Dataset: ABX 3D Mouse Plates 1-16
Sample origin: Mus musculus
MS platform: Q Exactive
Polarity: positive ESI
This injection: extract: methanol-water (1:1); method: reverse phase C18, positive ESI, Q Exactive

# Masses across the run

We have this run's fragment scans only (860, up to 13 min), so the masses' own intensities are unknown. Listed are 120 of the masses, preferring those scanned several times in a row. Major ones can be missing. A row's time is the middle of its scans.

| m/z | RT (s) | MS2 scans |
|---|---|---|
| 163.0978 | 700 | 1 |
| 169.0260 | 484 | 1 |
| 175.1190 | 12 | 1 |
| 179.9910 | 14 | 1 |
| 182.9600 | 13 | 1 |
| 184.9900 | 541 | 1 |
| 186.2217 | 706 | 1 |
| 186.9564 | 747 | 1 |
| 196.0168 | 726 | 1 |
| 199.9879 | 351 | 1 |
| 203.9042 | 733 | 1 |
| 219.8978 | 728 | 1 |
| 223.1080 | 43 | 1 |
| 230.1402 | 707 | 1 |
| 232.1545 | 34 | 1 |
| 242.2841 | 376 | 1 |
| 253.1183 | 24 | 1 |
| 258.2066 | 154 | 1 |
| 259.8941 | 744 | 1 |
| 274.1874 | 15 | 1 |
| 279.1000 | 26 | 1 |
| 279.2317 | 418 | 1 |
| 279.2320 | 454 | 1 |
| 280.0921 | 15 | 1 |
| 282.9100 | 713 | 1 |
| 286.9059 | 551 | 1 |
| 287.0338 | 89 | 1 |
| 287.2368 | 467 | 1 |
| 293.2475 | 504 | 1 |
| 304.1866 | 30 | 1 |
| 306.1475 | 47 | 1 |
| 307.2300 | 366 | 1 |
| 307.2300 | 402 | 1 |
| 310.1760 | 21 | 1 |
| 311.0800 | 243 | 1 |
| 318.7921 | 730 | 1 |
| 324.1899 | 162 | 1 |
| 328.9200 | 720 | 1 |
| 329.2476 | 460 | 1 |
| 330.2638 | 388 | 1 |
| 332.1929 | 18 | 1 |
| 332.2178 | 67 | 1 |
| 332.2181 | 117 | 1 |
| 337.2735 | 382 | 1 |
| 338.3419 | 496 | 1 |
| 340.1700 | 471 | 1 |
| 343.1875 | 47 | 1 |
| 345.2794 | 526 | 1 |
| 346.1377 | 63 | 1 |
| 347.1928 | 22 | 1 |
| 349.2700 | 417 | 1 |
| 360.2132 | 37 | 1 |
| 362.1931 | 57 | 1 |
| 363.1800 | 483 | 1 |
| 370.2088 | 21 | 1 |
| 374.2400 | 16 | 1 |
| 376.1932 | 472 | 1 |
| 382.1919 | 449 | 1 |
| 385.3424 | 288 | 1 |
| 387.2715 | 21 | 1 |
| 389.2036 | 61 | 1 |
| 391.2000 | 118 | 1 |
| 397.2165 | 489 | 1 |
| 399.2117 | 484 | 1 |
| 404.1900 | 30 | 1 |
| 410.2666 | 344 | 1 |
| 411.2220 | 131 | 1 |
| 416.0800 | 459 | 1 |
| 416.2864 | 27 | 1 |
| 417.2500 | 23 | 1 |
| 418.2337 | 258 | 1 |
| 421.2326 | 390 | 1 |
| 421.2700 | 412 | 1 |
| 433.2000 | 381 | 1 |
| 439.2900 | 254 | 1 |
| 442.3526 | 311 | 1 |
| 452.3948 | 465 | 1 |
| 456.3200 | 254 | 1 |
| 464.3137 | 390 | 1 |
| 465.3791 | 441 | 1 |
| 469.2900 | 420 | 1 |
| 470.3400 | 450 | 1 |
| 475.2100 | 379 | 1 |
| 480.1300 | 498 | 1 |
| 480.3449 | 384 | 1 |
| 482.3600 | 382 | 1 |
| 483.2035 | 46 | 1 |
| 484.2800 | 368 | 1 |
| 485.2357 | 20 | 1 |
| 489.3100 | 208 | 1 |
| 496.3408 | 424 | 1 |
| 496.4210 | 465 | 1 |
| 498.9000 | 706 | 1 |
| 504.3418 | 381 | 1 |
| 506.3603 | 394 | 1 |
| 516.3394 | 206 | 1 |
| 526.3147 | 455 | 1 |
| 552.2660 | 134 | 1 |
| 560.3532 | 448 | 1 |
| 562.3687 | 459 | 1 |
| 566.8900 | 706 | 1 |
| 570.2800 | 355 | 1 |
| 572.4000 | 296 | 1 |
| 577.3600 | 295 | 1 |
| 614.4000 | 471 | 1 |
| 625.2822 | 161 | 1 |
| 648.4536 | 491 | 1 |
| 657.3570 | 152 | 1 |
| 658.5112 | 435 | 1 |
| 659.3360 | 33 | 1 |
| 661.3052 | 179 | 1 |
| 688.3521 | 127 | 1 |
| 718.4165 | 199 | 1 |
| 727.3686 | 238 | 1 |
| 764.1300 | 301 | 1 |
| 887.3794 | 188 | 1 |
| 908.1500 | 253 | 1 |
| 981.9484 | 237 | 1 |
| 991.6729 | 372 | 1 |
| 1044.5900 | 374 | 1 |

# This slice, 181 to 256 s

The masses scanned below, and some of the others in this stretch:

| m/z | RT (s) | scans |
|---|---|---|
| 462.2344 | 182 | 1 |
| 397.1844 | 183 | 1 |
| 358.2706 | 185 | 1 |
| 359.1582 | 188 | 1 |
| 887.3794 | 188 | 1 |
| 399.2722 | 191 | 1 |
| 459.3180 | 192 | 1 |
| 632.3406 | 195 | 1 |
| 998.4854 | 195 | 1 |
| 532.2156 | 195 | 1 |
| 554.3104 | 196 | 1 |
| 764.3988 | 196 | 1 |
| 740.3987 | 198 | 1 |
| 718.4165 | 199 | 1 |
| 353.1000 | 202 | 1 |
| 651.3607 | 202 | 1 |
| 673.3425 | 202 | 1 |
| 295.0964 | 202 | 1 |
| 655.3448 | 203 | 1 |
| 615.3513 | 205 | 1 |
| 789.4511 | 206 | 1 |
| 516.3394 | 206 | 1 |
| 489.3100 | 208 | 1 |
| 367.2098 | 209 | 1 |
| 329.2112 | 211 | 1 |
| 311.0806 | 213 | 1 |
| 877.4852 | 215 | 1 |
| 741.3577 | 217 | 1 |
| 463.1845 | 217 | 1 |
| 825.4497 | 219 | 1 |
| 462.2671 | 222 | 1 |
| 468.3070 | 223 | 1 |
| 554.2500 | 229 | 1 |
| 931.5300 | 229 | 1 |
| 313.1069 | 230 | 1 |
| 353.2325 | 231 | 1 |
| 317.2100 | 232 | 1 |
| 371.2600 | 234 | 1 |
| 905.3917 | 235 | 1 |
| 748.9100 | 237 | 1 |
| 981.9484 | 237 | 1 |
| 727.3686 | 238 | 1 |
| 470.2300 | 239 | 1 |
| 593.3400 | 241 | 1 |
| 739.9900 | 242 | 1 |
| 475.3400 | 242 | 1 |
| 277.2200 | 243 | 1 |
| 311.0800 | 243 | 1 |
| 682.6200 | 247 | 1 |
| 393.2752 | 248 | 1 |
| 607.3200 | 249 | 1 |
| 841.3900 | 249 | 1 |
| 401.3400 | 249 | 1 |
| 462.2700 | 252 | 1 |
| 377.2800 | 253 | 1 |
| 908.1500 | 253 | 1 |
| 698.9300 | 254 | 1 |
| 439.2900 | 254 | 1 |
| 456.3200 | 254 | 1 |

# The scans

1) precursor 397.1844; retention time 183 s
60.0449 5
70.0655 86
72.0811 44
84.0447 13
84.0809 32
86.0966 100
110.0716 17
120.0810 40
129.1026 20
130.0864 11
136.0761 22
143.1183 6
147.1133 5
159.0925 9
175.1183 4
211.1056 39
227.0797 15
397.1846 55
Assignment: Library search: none. No confident formula. Low-mass fragments fit 159.0925 C10H11N2+, 147.1133 C6H15N2O2+, 143.1183 C7H15N2O+, 136.0761 C8H10NO+, 130.0864 C6H12NO2+, 129.1026 C6H13N2O+, 120.0810 C8H10N+, 110.0716 C5H8N3+, 86.0966 C5H12N+, 84.0809 C5H10N+, 84.0447 C4H6NO+, 72.0811 C4H10N+, 70.0655 C4H8N+.

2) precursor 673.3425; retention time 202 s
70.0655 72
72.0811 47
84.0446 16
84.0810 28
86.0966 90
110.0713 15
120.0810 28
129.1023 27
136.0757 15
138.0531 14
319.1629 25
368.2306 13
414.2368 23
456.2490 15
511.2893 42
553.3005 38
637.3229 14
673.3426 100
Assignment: Ion formula probably C32H50N4NaO10+. (p = 0.71).
Assigned peaks:
- 70.0655: C4H8N+
- 72.0811: C4H10N+
- 84.0446: C4H6NO+
- 84.0810: C5H10N+
- 86.0966: C5H12N+
- 110.0713: C5H8N3+
- 120.0810: C8H10N+
- 129.1023: C6H13N2O+
- 136.0757: C8H10NO+
- 138.0531: C5H9NNaO2+
- 368.2306: C20H31N3NaO2+
- 414.2368: C21H33N3NaO4+
- 511.2893: C26H40N4NaO5+ (C6H10O5 lost)
- 673.3426: C32H50N4NaO10+ (precursor)

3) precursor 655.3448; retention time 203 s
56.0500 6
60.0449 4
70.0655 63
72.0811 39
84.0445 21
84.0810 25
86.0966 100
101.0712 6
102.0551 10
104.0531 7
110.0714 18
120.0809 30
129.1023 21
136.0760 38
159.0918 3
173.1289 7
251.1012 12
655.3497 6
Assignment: Ion formula probably C31H48N6NaO8+. This ion alone may not settle the call. (p = 0.65).
Assigned peaks:
- 56.0500: C3H6N+
- 70.0655: C4H8N+
- 72.0811: C4H10N+
- 84.0445: C4H6NO+
- 84.0810: C5H10N+
- 86.0966: C5H12N+
- 101.0712: C4H9N2O+
- 102.0551: C4H8NO2+
- 110.0714: C5H8N3+
- 120.0809: C8H10N+
- 129.1023: C6H13N2O+
- 136.0760: C8H10NO+
- 173.1289: C8H17N2O2+
- 655.3497: C31H48N6NaO8+ (precursor)

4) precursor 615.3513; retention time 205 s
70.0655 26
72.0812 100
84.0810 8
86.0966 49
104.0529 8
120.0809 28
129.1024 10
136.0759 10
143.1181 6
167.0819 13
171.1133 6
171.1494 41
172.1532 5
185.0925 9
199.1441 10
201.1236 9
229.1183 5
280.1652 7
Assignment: Ion formula probably C31H47N6O7+. (p = 0.53).
Assigned peaks:
- 70.0655: C4H8N+
- 72.0812: C4H10N+
- 84.0810: C5H10N+
- 86.0966: C5H12N+
- 120.0809: C8H10N+
- 129.1024: C6H13N2O+
- 136.0759: C8H10NO+
- 143.1181: C7H15N2O+
- 167.0819: C8H11N2O2+
- 171.1133: C8H15N2O2+
- 171.1494: C9H19N2O+
- 185.0925: C8H13N2O3+
- 199.1441: C10H19N2O2+
- 201.1236: C9H17N2O3+
- 229.1183: C10H17N2O4+
- 280.1652: C14H22N3O3+

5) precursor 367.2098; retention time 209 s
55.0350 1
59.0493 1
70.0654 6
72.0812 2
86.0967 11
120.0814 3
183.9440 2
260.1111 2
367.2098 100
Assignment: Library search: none. No confident formula. Low-mass fragments fit 120.0814 C8H10N+, 86.0967 C5H12N+, 72.0812 C4H10N+, 70.0654 C4H8N+, 59.0493 C3H7O+.

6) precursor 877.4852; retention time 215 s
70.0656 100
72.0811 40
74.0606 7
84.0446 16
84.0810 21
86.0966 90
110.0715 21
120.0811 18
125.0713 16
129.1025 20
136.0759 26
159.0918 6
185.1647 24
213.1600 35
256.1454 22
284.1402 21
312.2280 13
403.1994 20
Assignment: Tentatively Spinorphin, CC(C)CC(N)C(=O)NC(C(=O)NC(C(=O)NC(Cc1ccc(O)cc1)C(=O)N1CCCC1C(=O)NC(Cc1c[nH]c2ccccc12)C(=O)NC(C(=O)O)C(C)O)C(C)C)C(C)C or a related isomer (C45H64N8O10, [M+H]+). (p = 0.68). Class: Polypeptides.
Assigned peaks:
- 70.0656: C4H8N+
- 72.0811: C4H10N+
- 74.0606: C3H8NO+
- 84.0446: C4H6NO+
- 84.0810: C5H10N+
- 86.0966: C5H12N+
- 110.0715: C5H8N3+
- 120.0811: C8H10N+
- 125.0713: C6H9N2O+
- 129.1025: C6H13N2O+
- 136.0759: C8H10NO+
- 159.0918: C10H11N2+
- 185.1647: C10H21N2O+
- 213.1600: C11H21N2O2+
- 256.1454: C15H18N3O+
- 284.1402: C16H18N3O2+
- 312.2280: C16H30N3O3+

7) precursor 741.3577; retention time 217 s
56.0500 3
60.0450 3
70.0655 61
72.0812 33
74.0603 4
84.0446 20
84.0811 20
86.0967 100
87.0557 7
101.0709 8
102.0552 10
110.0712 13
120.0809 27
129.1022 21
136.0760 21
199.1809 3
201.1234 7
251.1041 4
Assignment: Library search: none. No confident formula. Low-mass fragments fit 136.0760 C8H10NO+, 129.1022 C6H13N2O+, 120.0809 C8H10N+, 110.0712 C5H8N3+, 102.0552 C4H8NO2+, 101.0709 C4H9N2O+, 87.0557 C3H7N2O+, 86.0967 C5H12N+, 84.0811 C5H10N+, 84.0446 C4H6NO+, 72.0812 C4H10N+, 70.0655 C4H8N+.

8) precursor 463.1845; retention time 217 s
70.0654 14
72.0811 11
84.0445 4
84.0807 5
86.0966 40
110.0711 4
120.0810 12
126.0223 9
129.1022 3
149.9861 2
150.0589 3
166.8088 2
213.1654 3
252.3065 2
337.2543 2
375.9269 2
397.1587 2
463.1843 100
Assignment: [M+Na]+ of C24H28N2O6; best candidate, uncertain: Diferuloyl putrescine, COc1cc(C=CC(=O)NCCCCNC(=O)C=Cc2ccc(O)c(OC)c2)ccc1O. (p = 0.65). Class: Cinnamic acids and derivatives.
Structure candidates for C24H28N2O6 [M+Na]+, most likely first:
- Diferuloyl putrescine, COc1cc(C=CC(=O)NCCCCNC(=O)C=Cc2ccc(O)c(OC)c2)ccc1O 65%
- COc1ccc(C=CC(=O)NCCCCNC(=O)C=Cc2ccc(OC)c(O)c2)cc1O 5%
- other 30%
Assigned peaks:
- 70.0654: C4H8N+
- 72.0811: C4H10N+
- 84.0445: C4H6NO+
- 84.0807: C5H10N+
- 86.0966: C5H12N+
- 120.0810: C8H10N+
- 129.1022: C6H13N2O+
- 463.1843: C24H28N2NaO6+ (precursor)

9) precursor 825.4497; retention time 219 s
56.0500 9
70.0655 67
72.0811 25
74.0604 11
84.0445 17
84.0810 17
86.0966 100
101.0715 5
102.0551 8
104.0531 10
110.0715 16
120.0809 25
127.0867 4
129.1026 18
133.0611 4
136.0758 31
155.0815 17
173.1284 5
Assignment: Ion formula probably C41H61N8O10+. A better scan would help confirm this. (p = 0.73).
Assigned peaks:
- 56.0500: C3H6N+
- 70.0655: C4H8N+
- 72.0811: C4H10N+
- 74.0604: C3H8NO+
- 84.0445: C4H6NO+
- 84.0810: C5H10N+
- 86.0966: C5H12N+
- 101.0715: C4H9N2O+
- 102.0551: C4H8NO2+
- 110.0715: C5H8N3+
- 120.0809: C8H10N+
- 127.0867: C6H11N2O+
- 129.1026: C6H13N2O+
- 136.0758: C8H10NO+
- 155.0815: C7H11N2O2+
- 173.1284: C8H17N2O2+

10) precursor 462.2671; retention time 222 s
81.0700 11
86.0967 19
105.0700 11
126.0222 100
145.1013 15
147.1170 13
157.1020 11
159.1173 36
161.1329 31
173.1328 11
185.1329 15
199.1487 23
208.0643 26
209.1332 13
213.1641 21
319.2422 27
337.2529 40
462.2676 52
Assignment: Ion formula probably C26H40NO4S+. (p = 0.64).
Assigned peaks:
- 81.0700: C6H9+
- 86.0967: C5H12N+
- 105.0700: C8H9+
- 126.0222: C2H8NO3S+
- 145.1013: C11H13+
- 147.1170: C11H15+
- 157.1020: C12H13+
- 159.1173: C12H15+
- 161.1329: C12H17+
- 173.1328: C13H17+
- 185.1329: C14H17+
- 199.1487: C15H19+
- 208.0643: C7H14NO4S+
- 209.1332: C16H17+
- 213.1641: C16H21+
- 319.2422: C24H31+
- 337.2529: C24H33O+ (C2H7NO3S lost)
- 462.2676: C26H40NO4S+ (precursor)

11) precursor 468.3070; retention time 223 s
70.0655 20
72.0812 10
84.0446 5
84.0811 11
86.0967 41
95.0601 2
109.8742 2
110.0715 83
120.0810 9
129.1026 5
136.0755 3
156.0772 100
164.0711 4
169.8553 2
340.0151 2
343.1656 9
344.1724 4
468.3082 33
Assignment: Ion formula probably C24H42N3O6+. A better scan would help confirm this. (p = 0.75).
Assigned peaks:
- 70.0655: C4H8N+
- 72.0812: C4H10N+
- 84.0446: C4H6NO+
- 84.0811: C5H10N+
- 86.0967: C5H12N+
- 110.0715: C5H8N3+
- 120.0810: C8H10N+
- 129.1026: C6H13N2O+
- 156.0772: C6H10N3O2+
- 468.3082: C24H42N3O6+ (precursor)

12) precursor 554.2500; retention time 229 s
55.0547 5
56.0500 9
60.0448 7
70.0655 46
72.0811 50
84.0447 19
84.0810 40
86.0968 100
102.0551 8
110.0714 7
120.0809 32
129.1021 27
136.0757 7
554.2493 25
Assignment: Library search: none. Tentative formulas, best first: C29H36N3O8+, score 0.35. Low-mass fragments fit 136.0757 C8H10NO+, 120.0809 C8H10N+, 110.0714 C5H8N3+, 102.0551 C4H8NO2+, 86.0968 C5H12N+, 84.0810 C5H10N+, 84.0447 C4H6NO+, 72.0811 C4H10N+, 70.0655 C4H8N+, 60.0448 C2H6NO+, 56.0500 C3H6N+.

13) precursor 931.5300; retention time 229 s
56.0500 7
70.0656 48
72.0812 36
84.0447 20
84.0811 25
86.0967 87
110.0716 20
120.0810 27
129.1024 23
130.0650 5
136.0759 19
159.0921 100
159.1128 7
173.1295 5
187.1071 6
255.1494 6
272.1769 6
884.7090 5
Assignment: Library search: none. No confident formula. Low-mass fragments fit 159.1128 C7H15N2O2+, 159.0921 C10H11N2+, 136.0759 C8H10NO+, 130.0650 C9H8N+, 129.1024 C6H13N2O+, 120.0810 C8H10N+, 110.0716 C5H8N3+, 86.0967 C5H12N+, 84.0811 C5H10N+, 84.0447 C4H6NO+, 72.0812 C4H10N+, 70.0656 C4H8N+, 56.0500 C3H6N+.

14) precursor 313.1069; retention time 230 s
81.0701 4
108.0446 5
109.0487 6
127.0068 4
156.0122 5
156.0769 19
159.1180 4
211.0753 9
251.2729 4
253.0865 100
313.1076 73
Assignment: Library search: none. No confident formula. Precursor loses C2H4O2 to 253.0865. Low-mass fragments fit 156.0769 C6H10N3O2+, 108.0446 C6H6NO+.

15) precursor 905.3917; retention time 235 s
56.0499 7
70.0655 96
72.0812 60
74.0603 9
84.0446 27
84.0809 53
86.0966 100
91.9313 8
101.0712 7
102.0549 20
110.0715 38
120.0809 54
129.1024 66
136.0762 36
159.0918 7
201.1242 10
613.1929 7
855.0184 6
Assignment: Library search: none. No confident formula. Low-mass fragments fit 159.0918 C10H11N2+, 136.0762 C8H10NO+, 129.1024 C6H13N2O+, 120.0809 C8H10N+, 110.0715 C5H8N3+, 102.0549 C4H8NO2+, 101.0712 C4H9N2O+, 86.0966 C5H12N+, 84.0809 C5H10N+, 84.0446 C4H6NO+, 74.0603 C3H8NO+, 72.0812 C4H10N+, 70.0655 C4H8N+, 56.0499 C3H6N+.

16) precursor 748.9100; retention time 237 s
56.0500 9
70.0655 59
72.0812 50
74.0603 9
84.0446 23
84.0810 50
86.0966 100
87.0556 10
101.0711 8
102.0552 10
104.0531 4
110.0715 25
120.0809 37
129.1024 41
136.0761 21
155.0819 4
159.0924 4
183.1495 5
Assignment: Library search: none. No confident formula. Low-mass fragments fit 136.0761 C8H10NO+, 129.1024 C6H13N2O+, 120.0809 C8H10N+, 110.0715 C5H8N3+, 102.0552 C4H8NO2+, 101.0711 C4H9N2O+, 87.0556 C3H7N2O+, 86.0966 C5H12N+, 84.0810 C5H10N+, 84.0446 C4H6NO+, 74.0603 C3H8NO+, 72.0812 C4H10N+, 70.0655 C4H8N+, 56.0500 C3H6N+.

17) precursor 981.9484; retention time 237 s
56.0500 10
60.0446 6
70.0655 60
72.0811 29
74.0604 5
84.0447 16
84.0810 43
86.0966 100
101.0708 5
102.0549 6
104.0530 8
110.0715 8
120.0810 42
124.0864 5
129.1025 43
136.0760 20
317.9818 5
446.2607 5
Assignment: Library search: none. No confident formula. Low-mass fragments fit 136.0760 C8H10NO+, 129.1025 C6H13N2O+, 120.0810 C8H10N+, 110.0715 C5H8N3+, 102.0549 C4H8NO2+, 101.0708 C4H9N2O+, 86.0966 C5H12N+, 84.0810 C5H10N+, 84.0447 C4H6NO+, 72.0811 C4H10N+, 70.0655 C4H8N+, 60.0446 C2H6NO+, 56.0500 C3H6N+.

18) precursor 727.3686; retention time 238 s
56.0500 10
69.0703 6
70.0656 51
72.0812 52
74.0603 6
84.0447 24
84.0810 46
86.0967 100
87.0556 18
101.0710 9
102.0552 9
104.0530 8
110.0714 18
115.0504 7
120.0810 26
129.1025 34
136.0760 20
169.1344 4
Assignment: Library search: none. No confident formula. Low-mass fragments fit 136.0760 C8H10NO+, 129.1025 C6H13N2O+, 120.0810 C8H10N+, 115.0504 C4H7N2O2+, 110.0714 C5H8N3+, 102.0552 C4H8NO2+, 101.0710 C4H9N2O+, 87.0556 C3H7N2O+, 86.0967 C5H12N+, 84.0810 C5H10N+, 84.0447 C4H6NO+, 74.0603 C3H8NO+, 72.0812 C4H10N+, 70.0656 C4H8N+, 69.0703 C5H9+, 56.0500 C3H6N+.

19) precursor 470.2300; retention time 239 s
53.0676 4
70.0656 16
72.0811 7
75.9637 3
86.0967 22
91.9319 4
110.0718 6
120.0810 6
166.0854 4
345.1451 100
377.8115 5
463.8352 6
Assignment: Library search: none. Tentative formulas, best first: C26H28N7O2+, score 0.11. Low-mass fragments fit 120.0810 C8H10N+, 110.0718 C5H8N3+, 86.0967 C5H12N+, 72.0811 C4H10N+, 70.0656 C4H8N+.

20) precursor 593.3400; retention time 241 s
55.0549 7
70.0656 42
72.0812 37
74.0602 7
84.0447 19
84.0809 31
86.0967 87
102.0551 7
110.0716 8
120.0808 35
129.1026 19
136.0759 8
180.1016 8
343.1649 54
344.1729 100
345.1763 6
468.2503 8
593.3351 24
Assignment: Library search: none. No confident formula. Low-mass fragments fit 136.0759 C8H10NO+, 129.1026 C6H13N2O+, 120.0808 C8H10N+, 110.0716 C5H8N3+, 102.0551 C4H8NO2+, 86.0967 C5H12N+, 84.0809 C5H10N+, 84.0447 C4H6NO+, 74.0602 C3H8NO+, 72.0812 C4H10N+, 70.0656 C4H8N+, 55.0549 C4H7+.

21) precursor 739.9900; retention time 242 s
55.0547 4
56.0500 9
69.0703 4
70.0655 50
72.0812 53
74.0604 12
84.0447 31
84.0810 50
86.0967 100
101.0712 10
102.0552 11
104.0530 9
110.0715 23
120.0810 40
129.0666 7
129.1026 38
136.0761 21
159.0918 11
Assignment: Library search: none. No confident formula. Low-mass fragments fit 159.0918 C10H11N2+, 136.0761 C8H10NO+, 129.1026 C6H13N2O+, 129.0666 C5H9N2O2+, 120.0810 C8H10N+, 110.0715 C5H8N3+, 102.0552 C4H8NO2+, 101.0712 C4H9N2O+, 86.0967 C5H12N+, 84.0810 C5H10N+, 84.0447 C4H6NO+, 74.0604 C3H8NO+, 72.0812 C4H10N+, 70.0655 C4H8N+, 56.0500 C3H6N+.

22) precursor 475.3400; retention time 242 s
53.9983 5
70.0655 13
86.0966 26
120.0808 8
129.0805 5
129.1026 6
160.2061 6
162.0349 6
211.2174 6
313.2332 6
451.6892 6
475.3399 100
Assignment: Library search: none. No confident formula. Low-mass fragments fit 129.1026 C6H13N2O+, 120.0808 C8H10N+, 86.0966 C5H12N+, 70.0655 C4H8N+.

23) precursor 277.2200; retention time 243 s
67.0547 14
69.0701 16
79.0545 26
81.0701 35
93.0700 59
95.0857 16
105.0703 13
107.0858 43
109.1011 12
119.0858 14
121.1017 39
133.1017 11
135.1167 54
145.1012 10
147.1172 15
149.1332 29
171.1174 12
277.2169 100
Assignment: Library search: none. Tentative formulas, best first: C15H33O2S+, score 0.10. Low-mass fragments fit 69.0701 C5H9+, 67.0547 C5H7+.

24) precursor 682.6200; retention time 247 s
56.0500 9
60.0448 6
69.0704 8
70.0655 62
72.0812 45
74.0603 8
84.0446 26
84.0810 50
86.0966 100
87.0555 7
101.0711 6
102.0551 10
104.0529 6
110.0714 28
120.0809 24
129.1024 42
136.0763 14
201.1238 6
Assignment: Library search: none. No confident formula. Low-mass fragments fit 136.0763 C8H10NO+, 129.1024 C6H13N2O+, 120.0809 C8H10N+, 110.0714 C5H8N3+, 102.0551 C4H8NO2+, 101.0711 C4H9N2O+, 87.0555 C3H7N2O+, 86.0966 C5H12N+, 84.0810 C5H10N+, 84.0446 C4H6NO+, 74.0603 C3H8NO+, 72.0812 C4H10N+, 70.0655 C4H8N+, 69.0704 C5H9+, 60.0448 C2H6NO+, 56.0500 C3H6N+.

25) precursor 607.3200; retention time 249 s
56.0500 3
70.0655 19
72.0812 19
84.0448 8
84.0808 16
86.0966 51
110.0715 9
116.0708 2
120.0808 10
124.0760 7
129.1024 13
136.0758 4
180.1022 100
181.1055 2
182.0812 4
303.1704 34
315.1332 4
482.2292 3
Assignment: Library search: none. No confident formula. Low-mass fragments fit 129.1024 C6H13N2O+, 124.0760 C7H10NO+, 120.0808 C8H10N+, 110.0715 C5H8N3+, 86.0966 C5H12N+, 84.0808 C5H10N+, 84.0448 C4H6NO+, 72.0812 C4H10N+, 70.0655 C4H8N+.

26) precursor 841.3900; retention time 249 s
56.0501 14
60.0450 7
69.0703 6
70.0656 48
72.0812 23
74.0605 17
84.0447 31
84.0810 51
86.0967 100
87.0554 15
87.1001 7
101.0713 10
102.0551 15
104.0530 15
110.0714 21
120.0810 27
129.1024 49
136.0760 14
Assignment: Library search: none. No confident formula. Low-mass fragments fit 136.0760 C8H10NO+, 129.1024 C6H13N2O+, 120.0810 C8H10N+, 110.0714 C5H8N3+, 102.0551 C4H8NO2+, 101.0713 C4H9N2O+, 87.0554 C3H7N2O+, 86.0967 C5H12N+, 84.0810 C5H10N+, 84.0447 C4H6NO+, 74.0605 C3H8NO+, 72.0812 C4H10N+, 70.0656 C4H8N+, 69.0703 C5H9+, 60.0450 C2H6NO+, 56.0501 C3H6N+.

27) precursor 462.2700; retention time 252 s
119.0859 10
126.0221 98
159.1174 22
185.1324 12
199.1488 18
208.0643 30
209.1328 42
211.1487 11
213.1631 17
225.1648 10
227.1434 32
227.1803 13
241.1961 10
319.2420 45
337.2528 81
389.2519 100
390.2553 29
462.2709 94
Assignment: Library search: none. No confident formula. Low-mass fragments fit 159.1174 C12H15+, 119.0859 C9H11+.

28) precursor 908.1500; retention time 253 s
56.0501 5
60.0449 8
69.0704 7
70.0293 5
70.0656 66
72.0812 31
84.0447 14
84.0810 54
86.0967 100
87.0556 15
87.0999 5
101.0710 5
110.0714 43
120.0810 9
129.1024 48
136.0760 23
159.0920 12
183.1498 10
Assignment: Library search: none. No confident formula. Low-mass fragments fit 159.0920 C10H11N2+, 136.0760 C8H10NO+, 129.1024 C6H13N2O+, 120.0810 C8H10N+, 110.0714 C5H8N3+, 101.0710 C4H9N2O+, 87.0556 C3H7N2O+, 86.0967 C5H12N+, 84.0810 C5H10N+, 84.0447 C4H6NO+, 72.0812 C4H10N+, 70.0656 C4H8N+, 69.0704 C5H9+, 60.0449 C2H6NO+, 56.0501 C3H6N+.

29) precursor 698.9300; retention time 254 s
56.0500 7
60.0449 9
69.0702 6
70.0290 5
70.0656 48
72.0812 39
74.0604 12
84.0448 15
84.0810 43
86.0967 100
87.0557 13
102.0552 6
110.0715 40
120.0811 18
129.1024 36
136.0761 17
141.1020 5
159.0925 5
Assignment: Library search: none. No confident formula. Low-mass fragments fit 159.0925 C10H11N2+, 136.0761 C8H10NO+, 129.1024 C6H13N2O+, 120.0811 C8H10N+, 110.0715 C5H8N3+, 102.0552 C4H8NO2+, 87.0557 C3H7N2O+, 86.0967 C5H12N+, 84.0810 C5H10N+, 84.0448 C4H6NO+, 74.0604 C3H8NO+, 72.0812 C4H10N+, 70.0656 C4H8N+, 70.0290 C3H4NO+, 69.0702 C5H9+, 60.0449 C2H6NO+, 56.0500 C3H6N+.

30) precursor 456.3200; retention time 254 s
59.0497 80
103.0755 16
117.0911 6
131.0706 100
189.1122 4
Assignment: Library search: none. No confident formula. Low-mass fragments fit 131.0706 C6H11O3+, 117.0911 C6H13O2+, 103.0755 C5H11O2+, 59.0497 C3H7O+.

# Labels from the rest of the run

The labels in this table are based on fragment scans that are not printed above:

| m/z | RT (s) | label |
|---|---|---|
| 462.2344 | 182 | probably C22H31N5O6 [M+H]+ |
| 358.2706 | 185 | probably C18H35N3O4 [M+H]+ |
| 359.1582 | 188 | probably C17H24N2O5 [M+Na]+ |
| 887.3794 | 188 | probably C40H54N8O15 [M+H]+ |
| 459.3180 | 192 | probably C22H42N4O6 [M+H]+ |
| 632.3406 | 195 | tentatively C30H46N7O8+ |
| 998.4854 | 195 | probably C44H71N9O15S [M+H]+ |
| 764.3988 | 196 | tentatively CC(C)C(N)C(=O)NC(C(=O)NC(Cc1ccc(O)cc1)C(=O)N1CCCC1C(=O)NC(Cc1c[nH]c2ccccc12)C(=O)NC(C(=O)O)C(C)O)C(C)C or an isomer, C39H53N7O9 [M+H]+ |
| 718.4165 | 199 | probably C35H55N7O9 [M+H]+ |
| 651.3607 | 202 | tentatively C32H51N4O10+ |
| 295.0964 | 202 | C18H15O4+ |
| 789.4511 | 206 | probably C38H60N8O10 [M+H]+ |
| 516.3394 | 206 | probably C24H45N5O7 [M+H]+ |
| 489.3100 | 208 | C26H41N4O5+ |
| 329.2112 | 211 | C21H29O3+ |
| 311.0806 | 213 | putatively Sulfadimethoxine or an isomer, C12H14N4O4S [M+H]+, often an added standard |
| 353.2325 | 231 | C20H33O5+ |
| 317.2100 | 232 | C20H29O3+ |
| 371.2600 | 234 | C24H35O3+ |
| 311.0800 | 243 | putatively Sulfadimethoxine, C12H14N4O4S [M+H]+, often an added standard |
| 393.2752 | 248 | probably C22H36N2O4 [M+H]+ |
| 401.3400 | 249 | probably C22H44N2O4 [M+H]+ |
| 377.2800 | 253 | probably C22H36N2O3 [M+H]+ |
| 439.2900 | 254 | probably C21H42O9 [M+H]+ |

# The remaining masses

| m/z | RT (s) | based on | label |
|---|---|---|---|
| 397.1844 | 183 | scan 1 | unknown |
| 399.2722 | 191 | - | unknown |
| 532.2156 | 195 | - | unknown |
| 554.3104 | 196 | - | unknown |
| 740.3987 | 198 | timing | probably [M+Na]+ of the molecule that gives 718.4165 (C35H55N7O9) |
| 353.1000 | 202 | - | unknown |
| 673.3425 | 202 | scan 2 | tentatively C32H50N4NaO10+ |
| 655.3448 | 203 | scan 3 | tentatively C31H48N6NaO8+ |
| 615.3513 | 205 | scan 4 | tentatively C31H47N6O7+ |
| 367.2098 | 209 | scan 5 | unknown |
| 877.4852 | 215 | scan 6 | tentatively Spinorphin or an isomer, C45H64N8O10 [M+H]+ |
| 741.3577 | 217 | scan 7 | unknown |
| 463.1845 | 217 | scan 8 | tentatively Diferuloyl putrescine, C24H28N2O6 [M+Na]+ |
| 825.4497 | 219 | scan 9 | tentatively C41H61N8O10+ |
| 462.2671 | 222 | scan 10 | tentatively C26H40NO4S+ |
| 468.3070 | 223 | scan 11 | tentatively C24H42N3O6+ |
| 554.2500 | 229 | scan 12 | unknown |
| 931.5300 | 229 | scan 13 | unknown |
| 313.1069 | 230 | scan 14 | unknown |
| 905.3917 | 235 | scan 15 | unknown |
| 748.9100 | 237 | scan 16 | unknown |
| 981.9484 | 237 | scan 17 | unknown |
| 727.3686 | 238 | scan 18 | unknown |
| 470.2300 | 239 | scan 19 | unknown |
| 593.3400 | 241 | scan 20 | unknown |
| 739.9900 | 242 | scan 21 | unknown |
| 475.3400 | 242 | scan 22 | unknown |
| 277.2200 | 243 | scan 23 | unknown |
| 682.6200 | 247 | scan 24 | unknown |
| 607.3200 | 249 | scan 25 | unknown |
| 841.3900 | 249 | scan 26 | unknown |
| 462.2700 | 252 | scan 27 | unknown |
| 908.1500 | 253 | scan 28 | unknown |
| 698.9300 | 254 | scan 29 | unknown |
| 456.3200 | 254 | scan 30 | unknown |

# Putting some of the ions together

- At 199 s, 2 masses probably come from one molecule, C35H55N7O9: 718.4165 [M+H]+ and 740.3987 [M+Na]+.